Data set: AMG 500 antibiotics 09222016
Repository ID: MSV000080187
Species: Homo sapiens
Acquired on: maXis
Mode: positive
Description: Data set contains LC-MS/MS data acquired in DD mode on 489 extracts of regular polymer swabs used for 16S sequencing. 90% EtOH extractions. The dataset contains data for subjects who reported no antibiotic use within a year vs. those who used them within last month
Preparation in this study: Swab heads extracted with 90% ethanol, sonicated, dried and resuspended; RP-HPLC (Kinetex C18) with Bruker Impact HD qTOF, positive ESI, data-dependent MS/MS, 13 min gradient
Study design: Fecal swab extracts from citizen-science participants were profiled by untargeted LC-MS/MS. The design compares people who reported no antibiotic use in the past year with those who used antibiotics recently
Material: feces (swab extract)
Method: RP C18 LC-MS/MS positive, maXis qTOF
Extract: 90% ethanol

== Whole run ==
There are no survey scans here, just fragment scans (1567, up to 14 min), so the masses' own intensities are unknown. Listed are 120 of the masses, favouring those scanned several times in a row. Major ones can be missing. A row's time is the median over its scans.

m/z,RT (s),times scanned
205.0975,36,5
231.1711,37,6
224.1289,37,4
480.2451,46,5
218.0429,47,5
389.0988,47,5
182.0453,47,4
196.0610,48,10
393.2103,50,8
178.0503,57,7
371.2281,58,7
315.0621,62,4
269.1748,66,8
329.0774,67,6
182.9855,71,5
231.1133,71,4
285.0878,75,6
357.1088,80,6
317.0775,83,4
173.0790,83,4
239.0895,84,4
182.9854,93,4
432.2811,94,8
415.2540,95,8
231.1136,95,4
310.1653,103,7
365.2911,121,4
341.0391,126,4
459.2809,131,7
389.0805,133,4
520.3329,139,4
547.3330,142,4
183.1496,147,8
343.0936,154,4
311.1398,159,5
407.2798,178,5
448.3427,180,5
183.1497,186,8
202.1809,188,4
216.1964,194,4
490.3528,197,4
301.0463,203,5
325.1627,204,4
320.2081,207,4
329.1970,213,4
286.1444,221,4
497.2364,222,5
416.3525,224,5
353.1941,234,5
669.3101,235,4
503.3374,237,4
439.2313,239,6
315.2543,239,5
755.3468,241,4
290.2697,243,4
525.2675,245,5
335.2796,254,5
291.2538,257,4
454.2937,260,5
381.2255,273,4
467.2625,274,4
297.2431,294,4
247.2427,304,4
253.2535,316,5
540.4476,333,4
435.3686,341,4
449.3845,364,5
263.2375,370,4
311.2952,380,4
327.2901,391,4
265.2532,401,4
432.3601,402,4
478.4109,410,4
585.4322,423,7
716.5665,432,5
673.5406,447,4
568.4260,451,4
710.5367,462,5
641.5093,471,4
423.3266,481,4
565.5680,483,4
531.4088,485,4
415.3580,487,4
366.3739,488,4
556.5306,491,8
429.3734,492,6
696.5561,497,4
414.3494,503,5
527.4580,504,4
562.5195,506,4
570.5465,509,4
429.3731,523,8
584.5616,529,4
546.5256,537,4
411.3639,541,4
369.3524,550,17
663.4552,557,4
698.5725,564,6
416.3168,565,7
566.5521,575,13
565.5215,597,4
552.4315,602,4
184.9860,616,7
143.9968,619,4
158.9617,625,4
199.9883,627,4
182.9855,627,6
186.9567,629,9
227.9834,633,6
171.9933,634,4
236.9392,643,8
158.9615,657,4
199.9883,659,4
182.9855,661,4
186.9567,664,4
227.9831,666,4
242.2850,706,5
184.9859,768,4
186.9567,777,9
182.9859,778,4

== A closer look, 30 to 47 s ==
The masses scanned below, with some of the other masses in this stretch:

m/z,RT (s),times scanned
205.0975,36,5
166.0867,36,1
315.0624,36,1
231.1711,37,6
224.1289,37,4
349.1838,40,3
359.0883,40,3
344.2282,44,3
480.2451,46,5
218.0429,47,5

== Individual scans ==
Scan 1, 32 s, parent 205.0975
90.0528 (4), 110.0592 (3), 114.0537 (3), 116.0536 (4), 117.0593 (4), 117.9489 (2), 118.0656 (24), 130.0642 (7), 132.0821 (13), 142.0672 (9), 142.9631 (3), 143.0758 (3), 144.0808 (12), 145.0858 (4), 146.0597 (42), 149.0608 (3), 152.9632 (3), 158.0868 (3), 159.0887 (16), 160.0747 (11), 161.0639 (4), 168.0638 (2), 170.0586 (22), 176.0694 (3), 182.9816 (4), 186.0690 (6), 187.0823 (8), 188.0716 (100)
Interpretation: [M+H]+ of C11H12N2O2, probably Tryptophan, NC(Cc1c[nH]c2ccccc12)C(=O)O. This scan alone may not settle the call. (p = 0.87).
Annotated peaks:
- 188.0716 C11H10NO2+ (loss of NH3)
- 160.0747 C10H10NO+ (loss of CH3NO)
- 146.0597 C9H8NO+ (loss of C2H5NO)
- 144.0808 C10H10N+ (loss of CH3NO2)
- 130.0642 C9H8N+ indolylmethyl (quinolinium)
- 118.0656 C8H8N+ (piece *c1c[nH]c2ccccc12)
Structure candidates for C11H12N2O2 [M+H]+, most likely first:
- Tryptophan, NC(Cc1c[nH]c2ccccc12)C(=O)O (87%)
- other (13%)

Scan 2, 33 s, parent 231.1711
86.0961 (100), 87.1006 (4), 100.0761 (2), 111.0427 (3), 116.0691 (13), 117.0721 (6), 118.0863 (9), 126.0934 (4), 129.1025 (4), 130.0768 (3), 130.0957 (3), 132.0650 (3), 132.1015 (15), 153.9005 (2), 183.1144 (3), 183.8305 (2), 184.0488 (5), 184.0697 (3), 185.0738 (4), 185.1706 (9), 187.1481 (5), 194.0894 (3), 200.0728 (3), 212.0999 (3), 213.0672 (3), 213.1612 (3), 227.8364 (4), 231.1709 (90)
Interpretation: Likely formula C11H22N2O3 ([M+H]+, ion C11H23N2O3+). This scan alone may not settle the call. (p = 0.93).
Annotated peaks:
- 231.1709 precursor
- 132.1015 C6H14NO2+ (loss of C5H9NO)
- 129.1025 C6H13N2O+ (loss of C5H10O2)
- 118.0863 C5H12NO2+ (loss of C6H11NO)
- 86.0961 C5H12N+ (loss of C6H11NO3)
Structure candidates for C11H22N2O3 [M+H]+, most likely first:
- Valylleucine, CC(C)CC(NC(=O)C(N)C(C)C)C(=O)O (7%)
- ValylIsoleucine, CCC(C)C(NC(=O)C(N)C(C)C)C(=O)O (6%)
- Leucylvaline, CC(C)CC(N)C(=O)NC(C(=O)O)C(C)C (5%)
- CCCCNCC(=O)NC(C(=O)O)C(C)C (3%)
- 2-(5-aminopentanoylamino)-4-methylpentanoic acid, CC(C)CC(NC(=O)CCCCN)C(=O)O (3%)
- other (76%)

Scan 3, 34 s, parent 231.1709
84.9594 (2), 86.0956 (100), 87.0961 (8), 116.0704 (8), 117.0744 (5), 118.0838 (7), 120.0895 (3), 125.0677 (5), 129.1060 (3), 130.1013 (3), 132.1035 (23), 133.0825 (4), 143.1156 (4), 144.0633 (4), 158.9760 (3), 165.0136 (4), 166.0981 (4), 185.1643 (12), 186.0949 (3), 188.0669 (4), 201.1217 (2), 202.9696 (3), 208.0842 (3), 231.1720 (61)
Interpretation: Precursor loses CH2O2 to 185.1643. Formula candidates: C11H23N2O3+, score 0.54. Top candidate: [M+H]+ of C11H22N2O3. If C11H23N2O3+: assigned ions: 185.1643 C10H21N2O+, 116.0704 C5H10NO2+, 86.0956 C5H12N+. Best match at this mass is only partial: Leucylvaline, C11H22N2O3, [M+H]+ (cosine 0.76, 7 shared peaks).

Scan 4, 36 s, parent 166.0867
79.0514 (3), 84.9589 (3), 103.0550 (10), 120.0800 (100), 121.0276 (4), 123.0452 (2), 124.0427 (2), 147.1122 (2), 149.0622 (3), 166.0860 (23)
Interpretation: Neutral formula C9H11NO2 ([M+H]+); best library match Phenylalanine, SMILES NC(Cc1ccccc1)C(=O)O.
Annotated peaks:
- 166.0860 precursor
- 120.0800 C8H10N+ (loss of CH2O2)
- 103.0550 C8H7+ (loss of CH5NO2)

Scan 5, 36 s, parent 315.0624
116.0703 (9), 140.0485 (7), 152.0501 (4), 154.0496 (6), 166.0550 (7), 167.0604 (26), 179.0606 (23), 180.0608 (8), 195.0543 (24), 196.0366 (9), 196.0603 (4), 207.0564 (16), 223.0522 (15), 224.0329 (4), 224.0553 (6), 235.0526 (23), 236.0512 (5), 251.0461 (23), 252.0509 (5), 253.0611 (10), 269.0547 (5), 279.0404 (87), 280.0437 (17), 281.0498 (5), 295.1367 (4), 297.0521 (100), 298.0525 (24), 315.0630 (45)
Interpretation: Likely formula C15H10N2O6 ([M+H]+, ion C15H11N2O6+). (p = 0.95).
Annotated peaks:
- 315.0630 precursor
- 297.0521 C15H9N2O5+ (loss of H2O)
- 269.0547 C14H9N2O4+ (loss of CH2O2)
- 253.0611 C14H9N2O3+ (loss of CH2O3)
- 207.0564 C13H7N2O+ (loss of C2H4O5)
- 195.0543 C12H7N2O+ (loss of C3H4O5)
- 179.0606 C12H7N2+ (loss of C3H4O6)
- 167.0604 C11H7N2+ (loss of C4H4O6)
- 140.0485 C10H6N+ (loss of C5H5NO6)

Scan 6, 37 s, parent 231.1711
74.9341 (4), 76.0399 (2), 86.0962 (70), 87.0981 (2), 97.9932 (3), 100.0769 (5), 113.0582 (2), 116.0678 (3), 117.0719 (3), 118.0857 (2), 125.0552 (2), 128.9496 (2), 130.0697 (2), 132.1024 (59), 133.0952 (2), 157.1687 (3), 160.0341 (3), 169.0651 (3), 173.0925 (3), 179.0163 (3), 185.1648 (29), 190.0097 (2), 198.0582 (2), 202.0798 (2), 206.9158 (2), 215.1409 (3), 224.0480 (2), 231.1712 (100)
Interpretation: Likely formula C11H22N2O3 ([M+H]+, ion C11H23N2O3+). (p = 0.94).
Annotated peaks:
- 231.1712 precursor
- 185.1648 C10H21N2O+ (loss of CH2O2)
- 173.0925 C7H13N2O3+ (loss of C4H10)
- 132.1024 C6H14NO2+ (loss of C5H9NO)
- 86.0962 C5H12N+ (loss of C6H11NO3)
Structure candidates for C11H22N2O3 [M+H]+, most likely first:
- Valylleucine, CC(C)CC(NC(=O)C(N)C(C)C)C(=O)O (7%)
- ValylIsoleucine, CCC(C)C(NC(=O)C(N)C(C)C)C(=O)O (7%)
- Leucylvaline, CC(C)CC(N)C(=O)NC(C(=O)O)C(C)C (5%)
- CCCCNCC(=O)NC(C(=O)O)C(C)C (3%)
- 2-(5-aminopentanoylamino)-4-methylpentanoic acid, CC(C)CC(NC(=O)CCCCN)C(=O)O (3%)
- other (75%)

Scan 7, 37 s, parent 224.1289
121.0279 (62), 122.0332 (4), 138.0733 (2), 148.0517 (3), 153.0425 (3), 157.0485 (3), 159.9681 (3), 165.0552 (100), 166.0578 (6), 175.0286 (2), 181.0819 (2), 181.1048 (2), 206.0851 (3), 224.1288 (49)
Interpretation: Best ion formula, uncertain: C12H18NO3+. The call may need more than this one scan. (p = 0.73).
Annotated peaks:
- 224.1288 precursor
- 165.0552 C9H9O3+ (loss of C3H9N)
- 121.0279 C7H5O2+ (loss of C5H13NO)

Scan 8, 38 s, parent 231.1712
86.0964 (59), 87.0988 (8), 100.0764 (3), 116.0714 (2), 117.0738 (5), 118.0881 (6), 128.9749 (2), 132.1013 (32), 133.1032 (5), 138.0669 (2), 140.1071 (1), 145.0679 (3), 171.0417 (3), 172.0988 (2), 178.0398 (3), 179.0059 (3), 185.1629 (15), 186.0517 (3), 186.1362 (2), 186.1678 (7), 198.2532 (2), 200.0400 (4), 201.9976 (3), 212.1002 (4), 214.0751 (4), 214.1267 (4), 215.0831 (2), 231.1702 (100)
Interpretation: Likely formula C11H22N2O3 ([M+H]+, ion C11H23N2O3+). (p = 0.78). Likely class: Carboxylic acids and derivatives. This scan alone may not settle the call.
Annotated peaks:
- 231.1702 precursor
- 132.1013 C6H14NO2+ (loss of C5H9NO)
- 116.0714 C5H10NO2+ (loss of C6H13NO)
- 100.0764 C5H10NO+ (loss of C6H13NO2)
- 86.0964 C5H12N+ (loss of C6H11NO3)
Structure candidates for C11H22N2O3 [M+H]+, most likely first:
- 2-(5-aminopentanoylamino)-4-methylpentanoic acid, CC(C)CC(NC(=O)CCCCN)C(=O)O (17%)
- Valylleucine, CC(C)CC(NC(=O)C(N)C(C)C)C(=O)O (8%)
- other (75%)

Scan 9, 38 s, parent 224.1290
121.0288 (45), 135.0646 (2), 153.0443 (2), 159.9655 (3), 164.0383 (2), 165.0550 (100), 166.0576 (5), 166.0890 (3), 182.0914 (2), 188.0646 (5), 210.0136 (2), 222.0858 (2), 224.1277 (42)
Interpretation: Best ion formula, uncertain: C12H18NO3+. The call may need more than this one scan. (p = 0.52).
Annotated peaks:
- 224.1277 precursor
- 165.0550 C9H9O3+ (loss of C3H9N)
- 121.0288 C7H5O2+ (loss of C5H13NO)

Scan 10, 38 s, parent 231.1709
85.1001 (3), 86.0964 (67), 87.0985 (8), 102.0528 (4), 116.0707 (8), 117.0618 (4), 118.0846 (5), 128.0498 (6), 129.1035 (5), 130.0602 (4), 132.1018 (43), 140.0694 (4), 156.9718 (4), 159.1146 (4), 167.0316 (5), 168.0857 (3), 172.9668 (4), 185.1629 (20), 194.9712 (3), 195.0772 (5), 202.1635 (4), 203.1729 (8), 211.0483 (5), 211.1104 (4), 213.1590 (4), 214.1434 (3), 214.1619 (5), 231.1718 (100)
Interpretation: Likely formula C11H22N2O3 ([M+H]+, ion C11H23N2O3+). (p = 0.93). Likely class: Carboxylic acids and derivatives. This scan alone may not settle the call.
Annotated peaks:
- 231.1718 precursor
- 214.1434 C11H20NO3+ (loss of NH3)
- 213.1590 C11H21N2O2+ (loss of H2O)
- 132.1018 C6H14NO2+ (loss of C5H9NO)
- 116.0707 C5H10NO2+ (loss of C6H13NO)
- 86.0964 C5H12N+ (loss of C6H11NO3)
Structure candidates for C11H22N2O3 [M+H]+, most likely first:
- Valylleucine, CC(C)CC(NC(=O)C(N)C(C)C)C(=O)O (7%)
- ValylIsoleucine, CCC(C)C(NC(=O)C(N)C(C)C)C(=O)O (6%)
- Leucylvaline, CC(C)CC(N)C(=O)NC(C(=O)O)C(C)C (5%)
- CCCCNCC(=O)NC(C(=O)O)C(C)C (3%)
- 2-(5-aminopentanoylamino)-4-methylpentanoic acid, CC(C)CC(NC(=O)CCCCN)C(=O)O (3%)
- other (76%)

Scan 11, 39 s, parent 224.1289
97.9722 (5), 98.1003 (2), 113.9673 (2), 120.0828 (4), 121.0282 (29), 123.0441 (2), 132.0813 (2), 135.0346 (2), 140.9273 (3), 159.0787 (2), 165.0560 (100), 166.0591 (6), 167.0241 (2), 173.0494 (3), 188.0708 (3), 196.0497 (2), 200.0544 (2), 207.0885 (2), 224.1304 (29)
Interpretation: Best ion formula, uncertain: C12H18NO3+. The call may need more than this one scan.

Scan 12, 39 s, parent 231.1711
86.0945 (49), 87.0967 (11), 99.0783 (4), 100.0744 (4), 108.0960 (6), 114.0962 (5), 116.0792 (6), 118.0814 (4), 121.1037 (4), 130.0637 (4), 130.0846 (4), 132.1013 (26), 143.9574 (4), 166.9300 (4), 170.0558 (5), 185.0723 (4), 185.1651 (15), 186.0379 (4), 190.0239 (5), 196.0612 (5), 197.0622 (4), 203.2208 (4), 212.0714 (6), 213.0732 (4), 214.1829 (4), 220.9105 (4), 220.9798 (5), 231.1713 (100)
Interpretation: Likely formula C11H22N2O3 ([M+H]+, ion C11H23N2O3+).

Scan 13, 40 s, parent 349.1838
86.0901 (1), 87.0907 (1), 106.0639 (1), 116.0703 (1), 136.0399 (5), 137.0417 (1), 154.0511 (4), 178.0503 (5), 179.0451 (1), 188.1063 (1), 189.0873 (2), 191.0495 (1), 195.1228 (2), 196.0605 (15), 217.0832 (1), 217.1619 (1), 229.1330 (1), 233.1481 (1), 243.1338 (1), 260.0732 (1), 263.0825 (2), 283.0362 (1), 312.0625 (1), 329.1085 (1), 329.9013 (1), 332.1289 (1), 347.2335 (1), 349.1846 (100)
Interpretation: Best ion formula, uncertain: C14H30NaO8+. Another ion of the same compound would help confirm this.

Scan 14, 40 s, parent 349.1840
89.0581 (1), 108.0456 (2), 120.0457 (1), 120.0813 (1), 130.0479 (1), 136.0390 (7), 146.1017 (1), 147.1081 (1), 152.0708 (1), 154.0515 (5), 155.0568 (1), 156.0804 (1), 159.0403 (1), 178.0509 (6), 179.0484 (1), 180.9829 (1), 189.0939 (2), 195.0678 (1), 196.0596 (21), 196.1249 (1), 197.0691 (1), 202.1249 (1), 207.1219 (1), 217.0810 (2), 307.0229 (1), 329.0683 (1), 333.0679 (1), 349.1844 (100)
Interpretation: Best ion formula, uncertain: C14H30NaO8+. Another ion of the same compound would help confirm this.

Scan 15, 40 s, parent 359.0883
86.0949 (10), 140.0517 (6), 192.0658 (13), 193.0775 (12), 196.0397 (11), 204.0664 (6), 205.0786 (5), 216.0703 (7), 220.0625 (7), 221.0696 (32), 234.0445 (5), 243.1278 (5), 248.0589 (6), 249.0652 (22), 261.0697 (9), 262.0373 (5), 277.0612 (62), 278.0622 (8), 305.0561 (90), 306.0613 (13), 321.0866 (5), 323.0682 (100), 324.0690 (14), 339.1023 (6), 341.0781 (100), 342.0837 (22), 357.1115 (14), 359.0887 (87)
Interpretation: Likely formula C17H14N2O7 ([M+H]+, ion C17H15N2O7+). (p = 0.93).
Annotated peaks:
- 359.0887 precursor
- 341.0781 C17H13N2O6+ (loss of H2O)
- 305.0561 C17H9N2O4+ (loss of 3 H2O)
- 277.0612 C16H9N2O3+
- 249.0652 C15H9N2O2+ (loss of C2H6O5)
- 221.0696 C14H9N2O+ (loss of C3H6O6)
- 204.0664 C11H10NO3+ (loss of C6H5NO4)
- 192.0658 C10H10NO3+ (loss of C7H5NO4)

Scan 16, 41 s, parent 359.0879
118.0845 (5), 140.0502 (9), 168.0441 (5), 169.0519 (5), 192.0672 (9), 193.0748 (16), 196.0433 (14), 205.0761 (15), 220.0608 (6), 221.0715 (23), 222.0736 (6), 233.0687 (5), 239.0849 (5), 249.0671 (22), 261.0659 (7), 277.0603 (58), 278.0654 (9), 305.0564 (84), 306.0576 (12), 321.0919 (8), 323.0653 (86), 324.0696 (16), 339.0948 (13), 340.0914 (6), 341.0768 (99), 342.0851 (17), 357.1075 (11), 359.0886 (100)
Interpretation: Likely formula C17H14N2O7 ([M+H]+, ion C17H15N2O7+). (p = 0.92).
Annotated peaks:
- 359.0886 precursor
- 342.0851 C17H14N2O6+•
- 341.0768 C17H13N2O6+ (loss of H2O)
- 323.0653 C17H11N2O5+ (loss of 2 H2O)
- 305.0564 C17H9N2O4+ (loss of 3 H2O)
- 277.0603 C16H9N2O3+
- 261.0659 C16H9N2O2+
- 249.0671 C15H9N2O2+ (loss of C2H6O5)
- 221.0715 C14H9N2O+ (loss of C3H6O6)
- 220.0608 C11H10NO4+ (loss of C6H5NO3)
- 205.0761 C14H9N2+ (loss of C3H6O7)
- 193.0748 C13H9N2+ (loss of C4H6O7)
- 168.0441 C11H6NO+ (loss of C6H9NO6)
- 140.0502 C10H6N+

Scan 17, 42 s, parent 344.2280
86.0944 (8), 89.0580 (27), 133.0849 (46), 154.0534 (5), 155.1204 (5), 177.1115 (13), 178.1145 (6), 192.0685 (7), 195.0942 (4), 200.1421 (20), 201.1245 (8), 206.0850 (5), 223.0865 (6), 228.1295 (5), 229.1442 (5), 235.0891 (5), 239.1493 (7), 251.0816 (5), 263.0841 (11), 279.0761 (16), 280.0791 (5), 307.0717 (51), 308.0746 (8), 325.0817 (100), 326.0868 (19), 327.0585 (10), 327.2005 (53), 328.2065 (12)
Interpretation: Ion formula C14H34NO8+; adduct and structure open. Some main peaks are unassigned, so the spectrum may be mixed.

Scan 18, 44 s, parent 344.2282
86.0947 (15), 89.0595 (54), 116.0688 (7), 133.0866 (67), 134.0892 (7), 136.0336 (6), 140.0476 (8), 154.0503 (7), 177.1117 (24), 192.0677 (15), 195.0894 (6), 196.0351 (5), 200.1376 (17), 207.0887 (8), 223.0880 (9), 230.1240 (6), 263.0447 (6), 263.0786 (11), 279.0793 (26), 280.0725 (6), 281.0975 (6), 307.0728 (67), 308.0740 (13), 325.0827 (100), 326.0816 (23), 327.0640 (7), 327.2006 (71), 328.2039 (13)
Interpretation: Ion formula C14H34NO8+; adduct and structure open. Some main peaks are unassigned, so the spectrum may be mixed.

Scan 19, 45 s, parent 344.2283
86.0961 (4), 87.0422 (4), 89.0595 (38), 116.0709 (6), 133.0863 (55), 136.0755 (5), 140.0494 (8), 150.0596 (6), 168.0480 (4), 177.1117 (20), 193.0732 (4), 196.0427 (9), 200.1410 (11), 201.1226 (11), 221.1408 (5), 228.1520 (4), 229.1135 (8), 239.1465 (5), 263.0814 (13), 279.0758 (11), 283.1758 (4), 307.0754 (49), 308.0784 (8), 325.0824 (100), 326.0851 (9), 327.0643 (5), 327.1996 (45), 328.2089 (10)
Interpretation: Ion formula C14H34NO8+; adduct and structure open.

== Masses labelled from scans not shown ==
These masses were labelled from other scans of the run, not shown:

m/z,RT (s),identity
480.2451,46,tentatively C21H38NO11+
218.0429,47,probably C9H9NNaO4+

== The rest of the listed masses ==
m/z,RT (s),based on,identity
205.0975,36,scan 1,"likely Tryptophan, C11H12N2O2 [M+H]+"
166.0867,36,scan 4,"putatively Phenylalanine, C9H11NO2 [M+H]+"
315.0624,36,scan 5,probably C15H10N2O6 [M+H]+
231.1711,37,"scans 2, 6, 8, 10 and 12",probably C11H22N2O3 [M+H]+
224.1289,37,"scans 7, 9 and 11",tentatively C12H18NO3+
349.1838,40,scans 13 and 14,tentatively C14H30NaO8+
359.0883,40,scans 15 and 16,probably C17H14N2O7 [M+H]+
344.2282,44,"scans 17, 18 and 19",probably C14H34NO8+ (the spectrum may be mixed)